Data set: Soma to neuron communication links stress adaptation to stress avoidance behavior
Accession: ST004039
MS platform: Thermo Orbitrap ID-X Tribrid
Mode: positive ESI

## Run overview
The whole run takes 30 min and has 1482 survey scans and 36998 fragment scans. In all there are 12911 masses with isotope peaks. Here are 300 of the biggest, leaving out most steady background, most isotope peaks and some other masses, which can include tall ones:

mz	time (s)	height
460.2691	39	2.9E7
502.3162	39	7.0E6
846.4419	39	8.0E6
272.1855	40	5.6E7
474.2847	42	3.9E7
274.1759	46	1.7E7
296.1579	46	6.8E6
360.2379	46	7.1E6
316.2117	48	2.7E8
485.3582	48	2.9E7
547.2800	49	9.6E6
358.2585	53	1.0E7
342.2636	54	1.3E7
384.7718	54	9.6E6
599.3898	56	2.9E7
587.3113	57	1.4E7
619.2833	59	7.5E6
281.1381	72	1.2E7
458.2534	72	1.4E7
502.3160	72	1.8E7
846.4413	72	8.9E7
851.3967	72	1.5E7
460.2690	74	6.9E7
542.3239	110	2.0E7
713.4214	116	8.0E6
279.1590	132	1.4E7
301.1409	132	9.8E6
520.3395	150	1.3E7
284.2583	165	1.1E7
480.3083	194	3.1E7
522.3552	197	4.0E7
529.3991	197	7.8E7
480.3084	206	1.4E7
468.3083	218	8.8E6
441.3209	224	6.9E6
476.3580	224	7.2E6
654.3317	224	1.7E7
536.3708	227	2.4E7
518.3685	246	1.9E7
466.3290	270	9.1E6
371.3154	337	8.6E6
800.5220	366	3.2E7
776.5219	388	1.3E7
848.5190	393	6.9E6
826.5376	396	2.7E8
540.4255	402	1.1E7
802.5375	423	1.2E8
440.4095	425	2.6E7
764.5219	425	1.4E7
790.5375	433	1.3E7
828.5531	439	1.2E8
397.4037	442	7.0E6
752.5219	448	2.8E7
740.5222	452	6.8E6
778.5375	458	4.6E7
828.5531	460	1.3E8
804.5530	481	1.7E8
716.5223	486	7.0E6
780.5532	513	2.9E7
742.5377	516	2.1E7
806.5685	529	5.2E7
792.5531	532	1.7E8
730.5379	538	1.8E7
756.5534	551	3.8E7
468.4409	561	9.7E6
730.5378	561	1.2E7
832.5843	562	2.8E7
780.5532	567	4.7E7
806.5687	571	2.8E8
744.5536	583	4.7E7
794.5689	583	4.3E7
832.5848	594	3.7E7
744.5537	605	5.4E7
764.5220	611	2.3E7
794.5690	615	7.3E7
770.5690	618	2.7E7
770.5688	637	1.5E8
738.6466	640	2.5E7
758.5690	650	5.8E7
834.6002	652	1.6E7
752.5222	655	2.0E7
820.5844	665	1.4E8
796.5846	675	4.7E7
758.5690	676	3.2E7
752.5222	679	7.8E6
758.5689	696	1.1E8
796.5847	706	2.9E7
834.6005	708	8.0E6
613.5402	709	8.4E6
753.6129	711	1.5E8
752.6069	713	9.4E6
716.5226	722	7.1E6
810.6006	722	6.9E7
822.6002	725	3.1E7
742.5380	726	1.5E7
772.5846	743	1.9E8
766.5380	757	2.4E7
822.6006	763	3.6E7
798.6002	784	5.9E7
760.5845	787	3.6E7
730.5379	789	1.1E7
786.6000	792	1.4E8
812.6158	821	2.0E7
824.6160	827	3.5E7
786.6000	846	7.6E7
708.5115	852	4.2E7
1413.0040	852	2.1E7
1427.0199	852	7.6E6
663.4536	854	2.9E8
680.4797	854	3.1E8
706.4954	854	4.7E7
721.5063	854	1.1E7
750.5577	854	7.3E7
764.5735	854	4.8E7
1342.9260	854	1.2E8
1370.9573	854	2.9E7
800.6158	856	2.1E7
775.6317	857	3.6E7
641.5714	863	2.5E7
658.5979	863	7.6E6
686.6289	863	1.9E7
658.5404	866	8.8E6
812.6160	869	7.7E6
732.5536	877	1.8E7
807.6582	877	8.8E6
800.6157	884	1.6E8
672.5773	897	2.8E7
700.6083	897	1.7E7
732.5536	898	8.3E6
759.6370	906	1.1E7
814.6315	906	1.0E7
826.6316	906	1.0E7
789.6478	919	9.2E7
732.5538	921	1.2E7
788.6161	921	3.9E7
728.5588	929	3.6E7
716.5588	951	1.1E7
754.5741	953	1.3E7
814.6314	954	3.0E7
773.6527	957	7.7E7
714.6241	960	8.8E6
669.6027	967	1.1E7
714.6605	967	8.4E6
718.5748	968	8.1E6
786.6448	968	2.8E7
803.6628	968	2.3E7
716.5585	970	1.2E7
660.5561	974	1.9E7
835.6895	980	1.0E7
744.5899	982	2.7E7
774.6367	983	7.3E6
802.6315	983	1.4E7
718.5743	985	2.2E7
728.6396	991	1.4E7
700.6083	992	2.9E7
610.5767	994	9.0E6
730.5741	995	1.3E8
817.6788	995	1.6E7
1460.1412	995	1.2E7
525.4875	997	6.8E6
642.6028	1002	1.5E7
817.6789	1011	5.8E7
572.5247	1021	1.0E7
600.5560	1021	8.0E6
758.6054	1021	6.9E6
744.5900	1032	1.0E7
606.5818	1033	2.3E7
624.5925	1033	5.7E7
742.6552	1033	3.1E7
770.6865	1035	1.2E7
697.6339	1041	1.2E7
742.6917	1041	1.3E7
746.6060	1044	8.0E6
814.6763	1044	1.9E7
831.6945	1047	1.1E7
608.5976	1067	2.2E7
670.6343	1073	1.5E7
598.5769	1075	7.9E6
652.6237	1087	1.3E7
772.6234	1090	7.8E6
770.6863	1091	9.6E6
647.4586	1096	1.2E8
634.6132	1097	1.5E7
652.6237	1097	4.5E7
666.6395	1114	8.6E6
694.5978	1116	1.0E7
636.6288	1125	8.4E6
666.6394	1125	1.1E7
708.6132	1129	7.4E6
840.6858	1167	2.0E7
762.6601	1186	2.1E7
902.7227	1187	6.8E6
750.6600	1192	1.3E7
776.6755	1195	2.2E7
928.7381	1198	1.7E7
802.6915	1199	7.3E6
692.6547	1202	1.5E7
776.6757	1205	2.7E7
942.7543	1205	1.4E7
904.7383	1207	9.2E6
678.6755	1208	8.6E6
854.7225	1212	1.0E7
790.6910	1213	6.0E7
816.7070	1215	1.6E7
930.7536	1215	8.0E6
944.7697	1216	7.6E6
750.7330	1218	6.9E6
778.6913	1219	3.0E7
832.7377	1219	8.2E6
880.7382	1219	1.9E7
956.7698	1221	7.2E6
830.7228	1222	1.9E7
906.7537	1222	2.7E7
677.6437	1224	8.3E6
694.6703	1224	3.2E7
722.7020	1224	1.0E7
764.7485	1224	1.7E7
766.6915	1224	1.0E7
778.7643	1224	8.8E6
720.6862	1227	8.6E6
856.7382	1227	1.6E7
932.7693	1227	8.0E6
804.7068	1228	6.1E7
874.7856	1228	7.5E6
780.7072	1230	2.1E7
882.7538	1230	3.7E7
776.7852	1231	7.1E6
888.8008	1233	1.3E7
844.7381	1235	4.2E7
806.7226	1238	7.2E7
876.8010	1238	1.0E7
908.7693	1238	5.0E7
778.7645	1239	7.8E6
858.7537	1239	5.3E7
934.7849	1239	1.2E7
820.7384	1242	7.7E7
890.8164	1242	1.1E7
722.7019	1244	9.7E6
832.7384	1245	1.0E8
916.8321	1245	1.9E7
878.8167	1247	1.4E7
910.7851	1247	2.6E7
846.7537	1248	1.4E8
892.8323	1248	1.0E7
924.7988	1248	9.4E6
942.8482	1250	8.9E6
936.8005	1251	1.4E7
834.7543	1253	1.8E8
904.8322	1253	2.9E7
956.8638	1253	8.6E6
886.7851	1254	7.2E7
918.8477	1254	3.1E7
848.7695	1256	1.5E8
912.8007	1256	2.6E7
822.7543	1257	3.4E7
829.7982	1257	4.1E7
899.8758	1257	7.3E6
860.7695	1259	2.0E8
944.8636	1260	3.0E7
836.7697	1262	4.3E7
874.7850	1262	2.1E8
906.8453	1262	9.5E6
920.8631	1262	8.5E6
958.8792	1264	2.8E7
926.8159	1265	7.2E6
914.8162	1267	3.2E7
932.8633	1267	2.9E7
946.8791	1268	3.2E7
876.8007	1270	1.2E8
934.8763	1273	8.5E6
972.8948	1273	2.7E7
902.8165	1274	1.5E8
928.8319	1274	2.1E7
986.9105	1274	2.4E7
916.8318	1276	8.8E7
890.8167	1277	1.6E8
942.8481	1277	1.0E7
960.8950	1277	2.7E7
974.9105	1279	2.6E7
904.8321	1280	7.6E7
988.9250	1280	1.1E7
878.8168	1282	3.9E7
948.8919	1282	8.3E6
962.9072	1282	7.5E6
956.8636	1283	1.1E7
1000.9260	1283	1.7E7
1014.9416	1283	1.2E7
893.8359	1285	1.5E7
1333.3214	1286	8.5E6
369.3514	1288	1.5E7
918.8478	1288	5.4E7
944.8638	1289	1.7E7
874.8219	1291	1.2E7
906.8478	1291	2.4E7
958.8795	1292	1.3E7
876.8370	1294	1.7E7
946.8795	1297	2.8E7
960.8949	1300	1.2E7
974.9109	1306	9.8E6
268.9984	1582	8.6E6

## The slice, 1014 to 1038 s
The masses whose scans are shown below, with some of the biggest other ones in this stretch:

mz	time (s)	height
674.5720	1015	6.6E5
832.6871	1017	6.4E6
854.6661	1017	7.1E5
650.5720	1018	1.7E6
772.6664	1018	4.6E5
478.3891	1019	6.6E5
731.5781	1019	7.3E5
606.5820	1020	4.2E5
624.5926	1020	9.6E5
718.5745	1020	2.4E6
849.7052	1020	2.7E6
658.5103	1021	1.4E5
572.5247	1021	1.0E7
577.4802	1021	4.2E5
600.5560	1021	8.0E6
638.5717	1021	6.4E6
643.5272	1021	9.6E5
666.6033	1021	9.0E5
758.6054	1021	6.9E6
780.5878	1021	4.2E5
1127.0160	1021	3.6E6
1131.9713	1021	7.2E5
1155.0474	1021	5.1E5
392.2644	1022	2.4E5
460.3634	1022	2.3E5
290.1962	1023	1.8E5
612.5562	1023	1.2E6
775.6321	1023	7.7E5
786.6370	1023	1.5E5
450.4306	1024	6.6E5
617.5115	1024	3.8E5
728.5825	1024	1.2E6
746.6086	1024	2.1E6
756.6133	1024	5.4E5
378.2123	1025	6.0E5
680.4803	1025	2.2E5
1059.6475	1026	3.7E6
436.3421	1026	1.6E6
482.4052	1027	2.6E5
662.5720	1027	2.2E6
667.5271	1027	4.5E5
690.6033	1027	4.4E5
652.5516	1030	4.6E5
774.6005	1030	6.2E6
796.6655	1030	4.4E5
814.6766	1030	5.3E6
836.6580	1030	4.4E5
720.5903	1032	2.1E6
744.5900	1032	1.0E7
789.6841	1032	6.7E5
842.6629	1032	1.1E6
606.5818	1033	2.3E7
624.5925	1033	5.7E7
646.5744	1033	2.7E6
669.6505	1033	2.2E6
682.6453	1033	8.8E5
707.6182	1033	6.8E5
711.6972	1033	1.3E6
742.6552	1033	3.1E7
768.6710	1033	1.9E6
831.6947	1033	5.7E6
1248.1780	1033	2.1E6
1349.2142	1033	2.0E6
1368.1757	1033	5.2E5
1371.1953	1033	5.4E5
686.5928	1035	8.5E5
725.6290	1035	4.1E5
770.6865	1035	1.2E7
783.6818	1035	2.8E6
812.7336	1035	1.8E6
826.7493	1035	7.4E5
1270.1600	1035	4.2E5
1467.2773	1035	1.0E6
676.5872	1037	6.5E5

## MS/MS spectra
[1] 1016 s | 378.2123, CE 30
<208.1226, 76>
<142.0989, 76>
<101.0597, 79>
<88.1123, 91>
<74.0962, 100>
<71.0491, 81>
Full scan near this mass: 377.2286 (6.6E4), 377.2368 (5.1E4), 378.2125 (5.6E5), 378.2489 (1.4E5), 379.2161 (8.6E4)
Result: Ion formula probably C17H32NO8+. This scan alone may not settle the call.
Peak assignments: 71.0491 = C4H7O+; 74.0962 = C4H12N+; 88.1123 = C5H14N+; 101.0597 = C5H9O2+

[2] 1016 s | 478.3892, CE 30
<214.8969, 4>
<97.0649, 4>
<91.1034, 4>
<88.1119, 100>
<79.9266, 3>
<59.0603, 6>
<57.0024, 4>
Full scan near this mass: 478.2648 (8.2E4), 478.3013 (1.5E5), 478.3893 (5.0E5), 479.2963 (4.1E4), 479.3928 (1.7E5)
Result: Ion formula probably C29H52NO4+.
Peak assignments: 88.1119 = C5H14N+; 97.0649 = C6H9O+

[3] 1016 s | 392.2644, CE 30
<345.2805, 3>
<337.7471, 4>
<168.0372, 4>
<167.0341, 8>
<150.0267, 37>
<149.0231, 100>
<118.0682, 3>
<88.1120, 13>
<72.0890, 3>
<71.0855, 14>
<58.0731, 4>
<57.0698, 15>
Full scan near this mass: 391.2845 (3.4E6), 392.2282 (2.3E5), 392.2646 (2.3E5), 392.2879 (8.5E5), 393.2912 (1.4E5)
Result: Ion formula probably C19H38NO7+. This ion alone may not settle the call. The spectrum may be mixed.
Peak assignments: 57.0698 = C4H9+; 71.0855 = C5H11+; 88.1120 = C5H14N+; 149.0231 = C8H5O3+; 167.0341 = C8H7O4+

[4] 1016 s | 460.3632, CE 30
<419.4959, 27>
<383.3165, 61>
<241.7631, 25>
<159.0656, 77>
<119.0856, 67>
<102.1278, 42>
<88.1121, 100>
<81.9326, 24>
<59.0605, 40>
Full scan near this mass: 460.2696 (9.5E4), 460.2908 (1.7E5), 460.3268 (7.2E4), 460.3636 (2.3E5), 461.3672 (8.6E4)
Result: Ion formula probably C25H50NO6+. The spectrum may be mixed.
Peak assignments: 119.0856 = C9H11+; 159.0656 = C7H11O4+

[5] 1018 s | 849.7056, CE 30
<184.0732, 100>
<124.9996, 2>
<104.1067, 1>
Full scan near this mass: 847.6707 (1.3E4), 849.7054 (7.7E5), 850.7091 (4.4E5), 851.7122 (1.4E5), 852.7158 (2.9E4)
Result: The ion is C47H98N2O8P+.
Peak assignments: 184.0732 = C5H15NO4P+

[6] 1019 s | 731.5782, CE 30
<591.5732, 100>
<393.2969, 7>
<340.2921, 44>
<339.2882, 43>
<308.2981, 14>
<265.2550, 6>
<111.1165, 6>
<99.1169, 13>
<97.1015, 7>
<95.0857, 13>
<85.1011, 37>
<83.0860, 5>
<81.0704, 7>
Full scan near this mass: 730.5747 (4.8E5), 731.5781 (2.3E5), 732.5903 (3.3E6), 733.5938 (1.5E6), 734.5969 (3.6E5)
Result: The ion is C41H81NO7P+. The selected precursor is its M+1 isotope peak.

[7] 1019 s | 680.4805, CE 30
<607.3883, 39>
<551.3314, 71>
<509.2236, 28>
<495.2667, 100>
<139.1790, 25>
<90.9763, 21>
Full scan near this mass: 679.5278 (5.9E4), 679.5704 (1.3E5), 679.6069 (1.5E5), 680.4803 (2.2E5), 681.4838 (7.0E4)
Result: Ion formula probably C42H67NO4P+. This scan alone may not settle the call.

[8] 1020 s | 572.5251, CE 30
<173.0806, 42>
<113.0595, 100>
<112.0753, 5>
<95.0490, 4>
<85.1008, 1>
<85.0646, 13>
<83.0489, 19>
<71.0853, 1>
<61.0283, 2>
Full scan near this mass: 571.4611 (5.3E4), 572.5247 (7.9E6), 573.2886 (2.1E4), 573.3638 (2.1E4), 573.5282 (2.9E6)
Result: Ion formula probably C34H70NO5+.
Peak assignments: 83.0489 = C5H7O+; 85.0646 = C5H9O+; 113.0595 = C6H9O2+; 173.0806 = C8H13O4+

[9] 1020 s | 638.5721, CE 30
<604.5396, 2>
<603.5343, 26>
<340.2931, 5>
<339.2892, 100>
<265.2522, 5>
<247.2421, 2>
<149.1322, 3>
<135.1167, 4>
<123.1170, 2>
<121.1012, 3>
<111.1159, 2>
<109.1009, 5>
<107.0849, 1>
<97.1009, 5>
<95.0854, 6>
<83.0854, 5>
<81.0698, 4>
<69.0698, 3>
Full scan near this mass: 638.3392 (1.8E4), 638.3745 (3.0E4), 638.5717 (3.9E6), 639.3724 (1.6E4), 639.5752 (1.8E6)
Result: DG 18:1_18:1, C39H72O5, [M+NH4]+; diacylglycerol by its class-specific fragments.
Peak assignments: 83.0854 = C6H11+; 95.0854 = C7H11+; 97.1009 = C7H13+; 109.1009 = C8H13+; 135.1167 = C10H15+; 265.2522 = C18H33O+; 339.2892 = C21H39O3+; 603.5343 = C39H71O4+ (loss of H2O + NH3)

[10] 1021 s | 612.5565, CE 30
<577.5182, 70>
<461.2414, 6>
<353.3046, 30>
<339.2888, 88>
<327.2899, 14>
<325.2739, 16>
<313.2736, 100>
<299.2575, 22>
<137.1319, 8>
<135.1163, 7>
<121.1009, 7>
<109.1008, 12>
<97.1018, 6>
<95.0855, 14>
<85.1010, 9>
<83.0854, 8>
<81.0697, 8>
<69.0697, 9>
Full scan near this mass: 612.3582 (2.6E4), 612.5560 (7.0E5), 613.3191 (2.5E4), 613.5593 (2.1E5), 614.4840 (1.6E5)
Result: Lipid: DG 16:0_18:1 (C37H70O5, [M+NH4]+).
Peak assignments: 69.0697 = C5H9+; 81.0697 = C6H9+; 83.0854 = C6H11+; 85.1010 = C6H13+; 95.0855 = C7H11+; 97.1018 = C7H13+; 109.1008 = C8H13+; 121.1009 = C9H13+; 135.1163 = C10H15+; 137.1319 = C10H17+; 299.2575 = C18H35O3+; 313.2736 = C19H37O3+; 325.2739 = C20H37O3+; 339.2888 = C21H39O3+; 353.3046 = C22H41O3+; 577.5182 = C37H69O4+ (loss of H2O + NH3)

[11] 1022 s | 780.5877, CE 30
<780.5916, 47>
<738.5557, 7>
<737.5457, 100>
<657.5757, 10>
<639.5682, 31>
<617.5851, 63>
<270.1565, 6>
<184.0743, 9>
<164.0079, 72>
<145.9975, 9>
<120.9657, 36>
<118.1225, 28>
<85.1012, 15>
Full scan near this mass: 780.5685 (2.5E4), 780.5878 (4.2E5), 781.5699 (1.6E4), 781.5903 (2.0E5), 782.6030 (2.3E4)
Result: The ion is C43H84NNaO7P+. This ion alone may not settle the call.
Peak assignments: 85.1012 = C6H13+; 118.1225 = C6H16NO+; 145.9975 = C2H6NNaO3P+; 164.0079 = C2H8NNaO4P+; 617.5851 = C41H77O3+ (loss of C2H7NNaO4P); 639.5682 = C41H76NaO3+ (loss of C2H8NO4P); 737.5457 = C41H79NaO7P+ (loss of C2H5N); 780.5916 = C43H84NNaO7P+ (precursor)

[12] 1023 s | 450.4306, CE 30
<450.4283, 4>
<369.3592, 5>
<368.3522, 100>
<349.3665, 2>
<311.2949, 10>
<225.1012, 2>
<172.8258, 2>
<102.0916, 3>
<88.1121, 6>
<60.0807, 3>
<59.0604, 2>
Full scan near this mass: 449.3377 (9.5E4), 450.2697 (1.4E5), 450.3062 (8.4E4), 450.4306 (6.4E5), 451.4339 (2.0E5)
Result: The ion is C29H56NO2+.
Peak assignments: 88.1121 = C5H14N+; 368.3522 = C23H46NO2+ (loss of C6H10); 450.4283 = C29H56NO2+ (precursor)

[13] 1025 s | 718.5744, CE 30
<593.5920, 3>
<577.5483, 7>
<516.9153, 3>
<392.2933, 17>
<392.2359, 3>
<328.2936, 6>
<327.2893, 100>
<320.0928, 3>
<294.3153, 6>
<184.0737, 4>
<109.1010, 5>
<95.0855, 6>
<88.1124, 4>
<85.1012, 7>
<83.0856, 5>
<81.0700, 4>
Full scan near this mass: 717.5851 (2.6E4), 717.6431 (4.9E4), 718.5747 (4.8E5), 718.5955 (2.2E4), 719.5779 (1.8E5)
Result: Ion C40H81NO7P+, likely [M+H]+ of C40H80NO7P; structure open. Likely class: Glycerophospholipids.
Peak assignments: 83.0856 = C6H11+; 85.1012 = C6H13+; 88.1124 = C5H14N+; 95.0855 = C7H11+; 109.1010 = C8H13+; 294.3153 = C20H40N+; 327.2893 = C20H39O3+; 392.2933 = C27H38NO+

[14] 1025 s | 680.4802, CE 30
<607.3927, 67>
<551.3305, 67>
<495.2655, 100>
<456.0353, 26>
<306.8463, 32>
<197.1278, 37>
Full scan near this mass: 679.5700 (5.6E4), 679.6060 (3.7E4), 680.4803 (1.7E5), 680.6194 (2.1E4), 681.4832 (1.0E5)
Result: Ion formula probably C42H67NO4P+. This scan alone may not settle the call.

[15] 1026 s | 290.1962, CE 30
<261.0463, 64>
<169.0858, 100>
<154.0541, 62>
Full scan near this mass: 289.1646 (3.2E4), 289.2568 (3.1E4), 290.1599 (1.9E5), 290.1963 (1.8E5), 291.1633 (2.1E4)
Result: Ion formula probably C14H28NO5+. This scan alone may not settle the call. Much of the strong signal is not assigned to this ion. The spectrum may be mixed.

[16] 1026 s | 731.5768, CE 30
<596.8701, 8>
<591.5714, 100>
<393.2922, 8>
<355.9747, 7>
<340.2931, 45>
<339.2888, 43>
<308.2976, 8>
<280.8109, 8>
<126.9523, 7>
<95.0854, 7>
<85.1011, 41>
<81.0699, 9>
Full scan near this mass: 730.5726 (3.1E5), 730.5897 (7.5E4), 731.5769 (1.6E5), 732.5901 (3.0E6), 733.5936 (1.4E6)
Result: Ion formula probably C41H81NO7P+. Likely class: Glycerophospholipids. The selected precursor is its M+1 isotope peak.

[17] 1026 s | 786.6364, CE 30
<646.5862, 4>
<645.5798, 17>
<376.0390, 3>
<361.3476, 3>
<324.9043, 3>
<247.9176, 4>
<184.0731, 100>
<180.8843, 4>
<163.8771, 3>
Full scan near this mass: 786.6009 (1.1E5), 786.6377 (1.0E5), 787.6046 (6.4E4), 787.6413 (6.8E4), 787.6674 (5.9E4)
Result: Ion formula probably C45H89NO7P+. The spectrum may be mixed.
Peak assignments: 184.0731 = C5H15NO4P+; 645.5798 = C42H77O4+

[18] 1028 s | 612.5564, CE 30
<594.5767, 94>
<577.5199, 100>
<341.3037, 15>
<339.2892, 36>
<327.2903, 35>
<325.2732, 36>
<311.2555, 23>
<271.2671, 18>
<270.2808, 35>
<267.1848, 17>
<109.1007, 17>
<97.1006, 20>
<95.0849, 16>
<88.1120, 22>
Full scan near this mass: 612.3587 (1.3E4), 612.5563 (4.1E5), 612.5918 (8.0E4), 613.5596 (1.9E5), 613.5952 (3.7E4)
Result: The ion is C37H74NO5+.

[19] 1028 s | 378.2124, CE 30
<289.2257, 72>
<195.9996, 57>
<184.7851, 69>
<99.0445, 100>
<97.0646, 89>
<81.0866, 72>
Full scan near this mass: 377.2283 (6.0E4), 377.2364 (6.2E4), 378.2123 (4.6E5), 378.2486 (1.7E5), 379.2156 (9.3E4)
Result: The ion is C17H32NO8+. This scan alone may not settle the call.

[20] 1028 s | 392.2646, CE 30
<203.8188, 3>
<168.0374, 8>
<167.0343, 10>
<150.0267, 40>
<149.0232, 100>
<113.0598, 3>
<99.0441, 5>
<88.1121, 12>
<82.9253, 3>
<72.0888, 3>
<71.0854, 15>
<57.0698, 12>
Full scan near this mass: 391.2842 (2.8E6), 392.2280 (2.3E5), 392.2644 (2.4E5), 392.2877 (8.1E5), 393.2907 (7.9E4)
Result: Ion formula probably C19H38NO7+. This ion alone may not settle the call. The spectrum may be mixed.
Peak assignments: 57.0698 = C4H9+; 71.0854 = C5H11+; 88.1121 = C5H14N+; 99.0441 = C5H7O2+; 149.0232 = C8H5O3+; 167.0343 = C8H7O4+

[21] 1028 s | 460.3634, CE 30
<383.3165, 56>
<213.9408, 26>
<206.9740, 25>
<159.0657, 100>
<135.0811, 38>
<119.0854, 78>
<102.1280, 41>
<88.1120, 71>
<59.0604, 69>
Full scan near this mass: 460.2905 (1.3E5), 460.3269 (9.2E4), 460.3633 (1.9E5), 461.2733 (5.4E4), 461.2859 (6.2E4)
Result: The ion is C25H50NO6+. Likely class: Glycerolipids. This scan alone may not settle the call. The spectrum may be mixed.
Peak assignments: 119.0854 = C9H11+; 135.0811 = C9H11O+; 159.0657 = C7H11O4+

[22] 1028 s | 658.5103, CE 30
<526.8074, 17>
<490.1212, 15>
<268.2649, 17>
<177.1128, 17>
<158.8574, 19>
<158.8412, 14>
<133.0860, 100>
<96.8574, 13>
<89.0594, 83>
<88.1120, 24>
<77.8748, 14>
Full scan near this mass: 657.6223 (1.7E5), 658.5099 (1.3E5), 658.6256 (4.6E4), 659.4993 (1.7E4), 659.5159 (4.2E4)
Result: The ion is C33H72NO11+. Likely class: Organooxygen compounds. This scan alone may not settle the call.
Peak assignments: 89.0594 = C4H9O2+; 133.0860 = C6H13O3+

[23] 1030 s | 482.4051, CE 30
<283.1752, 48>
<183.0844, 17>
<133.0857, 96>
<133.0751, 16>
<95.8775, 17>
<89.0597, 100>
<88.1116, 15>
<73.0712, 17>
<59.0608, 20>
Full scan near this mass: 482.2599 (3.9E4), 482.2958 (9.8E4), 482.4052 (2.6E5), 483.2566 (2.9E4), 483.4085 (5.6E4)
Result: Ion C25H56NO7+, likely [M+NH4]+ of C25H52O7; structure open. Likely class: Organooxygen compounds.
Peak assignments: 283.1752 = C12H27O7+ (loss of C13H29N)
Structure candidates for C25H52O7 [M+NH4]+, most likely first: 0.28 CCCCCCCCCCCCCOCCOCCOCCOCCOCCOCCO; 0.06 CCCCCCCCCCCC(C)OCCOCCOCCOCCOCCOCCO (in silico); 0.66 not listed

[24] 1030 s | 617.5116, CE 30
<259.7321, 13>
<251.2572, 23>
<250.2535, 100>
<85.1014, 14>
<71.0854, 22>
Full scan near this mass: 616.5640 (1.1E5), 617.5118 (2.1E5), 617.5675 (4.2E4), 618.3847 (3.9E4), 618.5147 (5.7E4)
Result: Appears at about the same time as scan 10, and the two masses fit one molecule, C37H70O5, as [M+NH4]+ there and [M+Na]+ here. The ion is then C37H70NaO5+.

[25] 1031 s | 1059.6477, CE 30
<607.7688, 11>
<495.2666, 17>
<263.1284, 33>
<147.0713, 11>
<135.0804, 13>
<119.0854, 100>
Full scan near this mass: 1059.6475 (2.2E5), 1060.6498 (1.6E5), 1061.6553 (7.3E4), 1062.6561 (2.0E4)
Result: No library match. No formula scored well. Small ions: 135.0804 C9H11O+, 119.0854 C9H11+.

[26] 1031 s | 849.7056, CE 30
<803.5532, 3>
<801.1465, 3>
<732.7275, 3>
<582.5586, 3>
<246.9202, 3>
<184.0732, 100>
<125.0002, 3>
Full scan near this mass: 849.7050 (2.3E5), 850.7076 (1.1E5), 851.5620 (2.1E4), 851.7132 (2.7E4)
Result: Likely the lipid PC 39:0 (C47H94NO8P, [M+NH4]+).
Peak assignments: 184.0732 = C5H15NO4P+

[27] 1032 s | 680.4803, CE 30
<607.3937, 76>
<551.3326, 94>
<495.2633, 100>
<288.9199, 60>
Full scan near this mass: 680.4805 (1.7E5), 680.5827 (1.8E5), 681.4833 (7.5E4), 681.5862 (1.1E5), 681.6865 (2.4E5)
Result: Ion formula probably C42H67NO4P+. The spectrum may be mixed.

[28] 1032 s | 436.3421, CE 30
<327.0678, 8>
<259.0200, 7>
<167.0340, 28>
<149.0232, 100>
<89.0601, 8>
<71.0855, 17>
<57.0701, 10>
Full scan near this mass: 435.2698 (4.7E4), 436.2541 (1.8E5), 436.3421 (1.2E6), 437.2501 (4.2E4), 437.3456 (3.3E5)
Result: Ion C26H46NO4+, likely [M+NH4]+ of C26H42O4; structure open. Likely class: Benzene and substituted derivatives.
Peak assignments: 57.0701 = C4H9+; 71.0855 = C5H11+; 149.0232 = C8H5O3+; 167.0340 = C8H7O4+
Structure candidates for C26H42O4 [M+NH4]+, most likely first: 0.11 Dinonyl phthalate, CCCCCCCCCOC(=O)c1ccccc1C(=O)OCCCCCCCCC; 0.05 Octyl decyl phthalate, CCCCCCCCCCOC(=O)c1ccccc1C(=O)OCCCCCCCC; 0.04 1-O-heptyl 2-O-undecyl benzene-1,2-dicarboxylate, CCCCCCCCCCCOC(=O)c1ccccc1C(=O)OCCCCCCC; 0.03 bis(2-ethylheptyl) benzene-1,2-dicarboxylate, CCCCCC(CC)COC(=O)c1ccccc1C(=O)OCC(CC)CCCCC; 0.77 not listed

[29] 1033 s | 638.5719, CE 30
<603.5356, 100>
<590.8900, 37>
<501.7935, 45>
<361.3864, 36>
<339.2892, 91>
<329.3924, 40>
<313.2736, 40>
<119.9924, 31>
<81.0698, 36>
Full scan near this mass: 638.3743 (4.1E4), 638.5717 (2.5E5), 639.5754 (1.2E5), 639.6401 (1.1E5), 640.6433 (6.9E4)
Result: Ion formula probably C39H76NO5+.

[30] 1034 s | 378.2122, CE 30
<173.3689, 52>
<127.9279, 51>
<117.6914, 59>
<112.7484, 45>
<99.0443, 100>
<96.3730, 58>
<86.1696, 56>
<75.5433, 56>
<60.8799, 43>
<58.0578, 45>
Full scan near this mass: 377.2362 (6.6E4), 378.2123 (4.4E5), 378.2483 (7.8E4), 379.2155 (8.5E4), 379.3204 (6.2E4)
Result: Ion formula probably C17H32NO8+. Much of the strong signal is not assigned to this ion.

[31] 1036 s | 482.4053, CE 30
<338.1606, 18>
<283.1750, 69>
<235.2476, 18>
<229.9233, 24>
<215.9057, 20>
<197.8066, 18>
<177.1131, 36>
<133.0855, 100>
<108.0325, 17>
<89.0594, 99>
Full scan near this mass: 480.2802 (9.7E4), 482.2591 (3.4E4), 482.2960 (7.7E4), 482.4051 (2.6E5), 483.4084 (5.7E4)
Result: Ion C25H56NO7+, likely [M+NH4]+ of C25H52O7; structure open. Likely class: Organooxygen compounds. This scan alone may not settle the call.
Peak assignments: 283.1750 = C12H27O7+ (loss of C13H29N)
Structure candidates for C25H52O7 [M+NH4]+, most likely first: 0.25 CCCCCCCCCCCCCOCCOCCOCCOCCOCCOCCO; 0.05 CCCCCCCCCCCC(C)OCCOCCOCCOCCOCCOCCO (in silico); 0.70 not listed

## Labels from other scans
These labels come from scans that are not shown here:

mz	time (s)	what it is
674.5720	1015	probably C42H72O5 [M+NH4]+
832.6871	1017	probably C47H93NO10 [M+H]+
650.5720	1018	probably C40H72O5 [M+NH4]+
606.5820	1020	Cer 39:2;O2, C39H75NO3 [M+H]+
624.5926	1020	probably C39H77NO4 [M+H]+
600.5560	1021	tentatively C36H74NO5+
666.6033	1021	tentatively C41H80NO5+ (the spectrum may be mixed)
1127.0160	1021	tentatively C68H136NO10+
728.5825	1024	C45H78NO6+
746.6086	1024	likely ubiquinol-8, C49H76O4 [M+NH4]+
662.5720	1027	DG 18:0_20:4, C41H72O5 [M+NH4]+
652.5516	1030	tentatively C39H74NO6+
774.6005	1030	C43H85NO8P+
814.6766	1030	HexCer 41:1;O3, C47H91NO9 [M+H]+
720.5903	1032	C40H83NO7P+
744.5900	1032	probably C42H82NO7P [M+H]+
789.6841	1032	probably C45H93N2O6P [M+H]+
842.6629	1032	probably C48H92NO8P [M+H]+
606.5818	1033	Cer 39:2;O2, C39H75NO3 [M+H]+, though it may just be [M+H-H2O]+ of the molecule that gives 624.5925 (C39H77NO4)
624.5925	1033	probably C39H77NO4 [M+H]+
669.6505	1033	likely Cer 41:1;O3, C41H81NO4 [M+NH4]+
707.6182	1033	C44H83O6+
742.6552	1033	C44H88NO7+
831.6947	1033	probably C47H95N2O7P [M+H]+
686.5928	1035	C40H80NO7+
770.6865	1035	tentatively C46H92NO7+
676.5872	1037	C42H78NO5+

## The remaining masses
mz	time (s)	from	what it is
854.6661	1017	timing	probably [M+Na]+ of the molecule that gives 832.6871 (C47H93NO10)
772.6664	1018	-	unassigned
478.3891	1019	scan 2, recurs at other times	tentatively C29H52NO4+ (perhaps background, or a peak's tail)
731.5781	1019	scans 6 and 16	perhaps an isotope peak of C41H81NO7P+
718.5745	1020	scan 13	probably C40H80NO7P [M+H]+
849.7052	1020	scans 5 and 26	likely PC 39:0, C47H94NO8P [M+NH4]+
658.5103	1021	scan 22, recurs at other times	probably C33H72NO11+ (perhaps background, or a peak's tail)
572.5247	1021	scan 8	tentatively C34H70NO5+, which with 577.4802 and 1131.9713 fits [M+NH4]+ of C34H66O5
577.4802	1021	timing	probably [M+Na]+ of the molecule that gives 572.5247 (tentatively C34H66O5)
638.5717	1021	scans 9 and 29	DG 18:1_18:1, C39H72O5 [M+NH4]+
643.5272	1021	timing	probably [M+Na]+ of the molecule that gives 638.5717 (DG 18:1_18:1)
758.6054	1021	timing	probably [M+H]+ of the molecule that gives 780.5878 (C43H84NO7P)
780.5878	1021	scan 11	probably C43H84NNaO7P+, which with 758.6054 and 775.6321 fits [M+Na]+ of C43H84NO7P
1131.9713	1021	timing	probably [2M+Na]+ of the molecule that gives 572.5247 (tentatively C34H66O5)
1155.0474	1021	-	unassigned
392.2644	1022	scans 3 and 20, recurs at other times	tentatively C19H38NO7+ (the spectrum may be mixed) (perhaps background, or a peak's tail)
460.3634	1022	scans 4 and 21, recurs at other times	tentatively C25H50NO6+ (the spectrum may be mixed) (perhaps background, or a peak's tail)
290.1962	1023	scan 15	tentatively C14H28NO5+ (the spectrum may be mixed)
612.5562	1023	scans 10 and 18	DG 16:0_18:1, C37H70O5 [M+NH4]+
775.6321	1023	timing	probably [M+NH4]+ of the molecule that gives 780.5878 (C43H84NO7P)
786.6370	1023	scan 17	tentatively C45H89NO7P+ (the spectrum may be mixed)
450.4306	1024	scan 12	C29H56NO2+
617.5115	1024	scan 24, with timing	probably [M+Na]+ of the molecule that gives 612.5562 (DG 16:0_18:1)
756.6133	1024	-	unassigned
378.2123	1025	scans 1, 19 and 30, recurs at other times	tentatively C17H32NO8+ (perhaps background, or a peak's tail)
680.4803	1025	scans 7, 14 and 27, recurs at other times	tentatively C42H67NO4P+ (perhaps background, or a peak's tail)
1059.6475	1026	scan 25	unassigned
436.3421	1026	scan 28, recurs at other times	probably C26H42O4 [M+NH4]+ (perhaps background, or a peak's tail)
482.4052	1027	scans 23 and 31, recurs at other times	probably C25H52O7 [M+NH4]+ (perhaps background, or a peak's tail)
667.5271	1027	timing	probably [M+Na]+ of the molecule that gives 662.5720 (DG 18:0_20:4)
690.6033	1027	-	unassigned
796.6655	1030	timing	probably [M+H-H2O]+ of the molecule that gives 814.6766 (HexCer 41:1;O3)
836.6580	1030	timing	probably [M+Na]+ of the molecule that gives 814.6766 (HexCer 41:1;O3)
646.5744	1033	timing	probably [M+Na]+ of the molecule that gives 624.5925 (C39H77NO4)
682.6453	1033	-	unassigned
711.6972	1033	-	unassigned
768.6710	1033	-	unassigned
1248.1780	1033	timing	probably [2M+H]+ of the molecule that gives 624.5925 (C39H77NO4)
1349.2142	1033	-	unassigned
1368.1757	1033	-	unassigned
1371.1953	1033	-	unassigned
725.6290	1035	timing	probably [M+H]+ of the molecule that gives 742.6552 (C44H84O7)
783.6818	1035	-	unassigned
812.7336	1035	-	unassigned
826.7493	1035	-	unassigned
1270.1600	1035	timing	probably [2M+Na]+ of the molecule that gives 624.5925 (C39H77NO4)
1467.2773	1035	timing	probably [2M+NH4]+ of the molecule that gives 742.6552 (C44H84O7)

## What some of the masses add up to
- At 1017 s, 2 masses probably come from one molecule, C47H93NO10: 832.6871 [M+H]+ and 854.6661 [M+Na]+.
- At 1021 s, 2 masses probably come from one molecule, DG 18:1_18:1 (C39H72O5): 638.5717 [M+NH4]+ and 643.5272 [M+Na]+.
- At 1021 s, 3 masses probably come from one molecule, C34H66O5: 572.5247 [M+NH4]+, 577.4802 [M+Na]+ and 1131.9713 [2M+Na]+.
- At 1021 s, 3 masses probably come from one molecule, C43H84NO7P: 780.5878 [M+Na]+, 758.6054 [M+H]+ and 775.6321 [M+NH4]+.
- At 1023 s, 2 masses probably come from one molecule, DG 16:0_18:1 (C37H70O5): 612.5562 [M+NH4]+ and 617.5115 [M+Na]+.
- At 1027 s, 2 masses probably come from one molecule, DG 18:0_20:4 (C41H72O5): 662.5720 [M+NH4]+ and 667.5271 [M+Na]+.
- At 1030 s, 3 masses probably come from one molecule, HexCer 41:1;O3 (C47H91NO9): 814.6766 [M+H]+, 836.6580 [M+Na]+ and 796.6655 [M+H-H2O]+.
- At 1033 s, 4 masses probably come from one molecule, C39H77NO4: 624.5925 [M+H]+, 646.5744 [M+Na]+, 1248.1780 [2M+H]+ and 1270.1600 [2M+Na]+.
- At 1033 s, 3 masses probably come from one molecule, C44H84O7: 742.6552 [M+NH4]+, 725.6290 [M+H]+ and 1467.2773 [2M+NH4]+.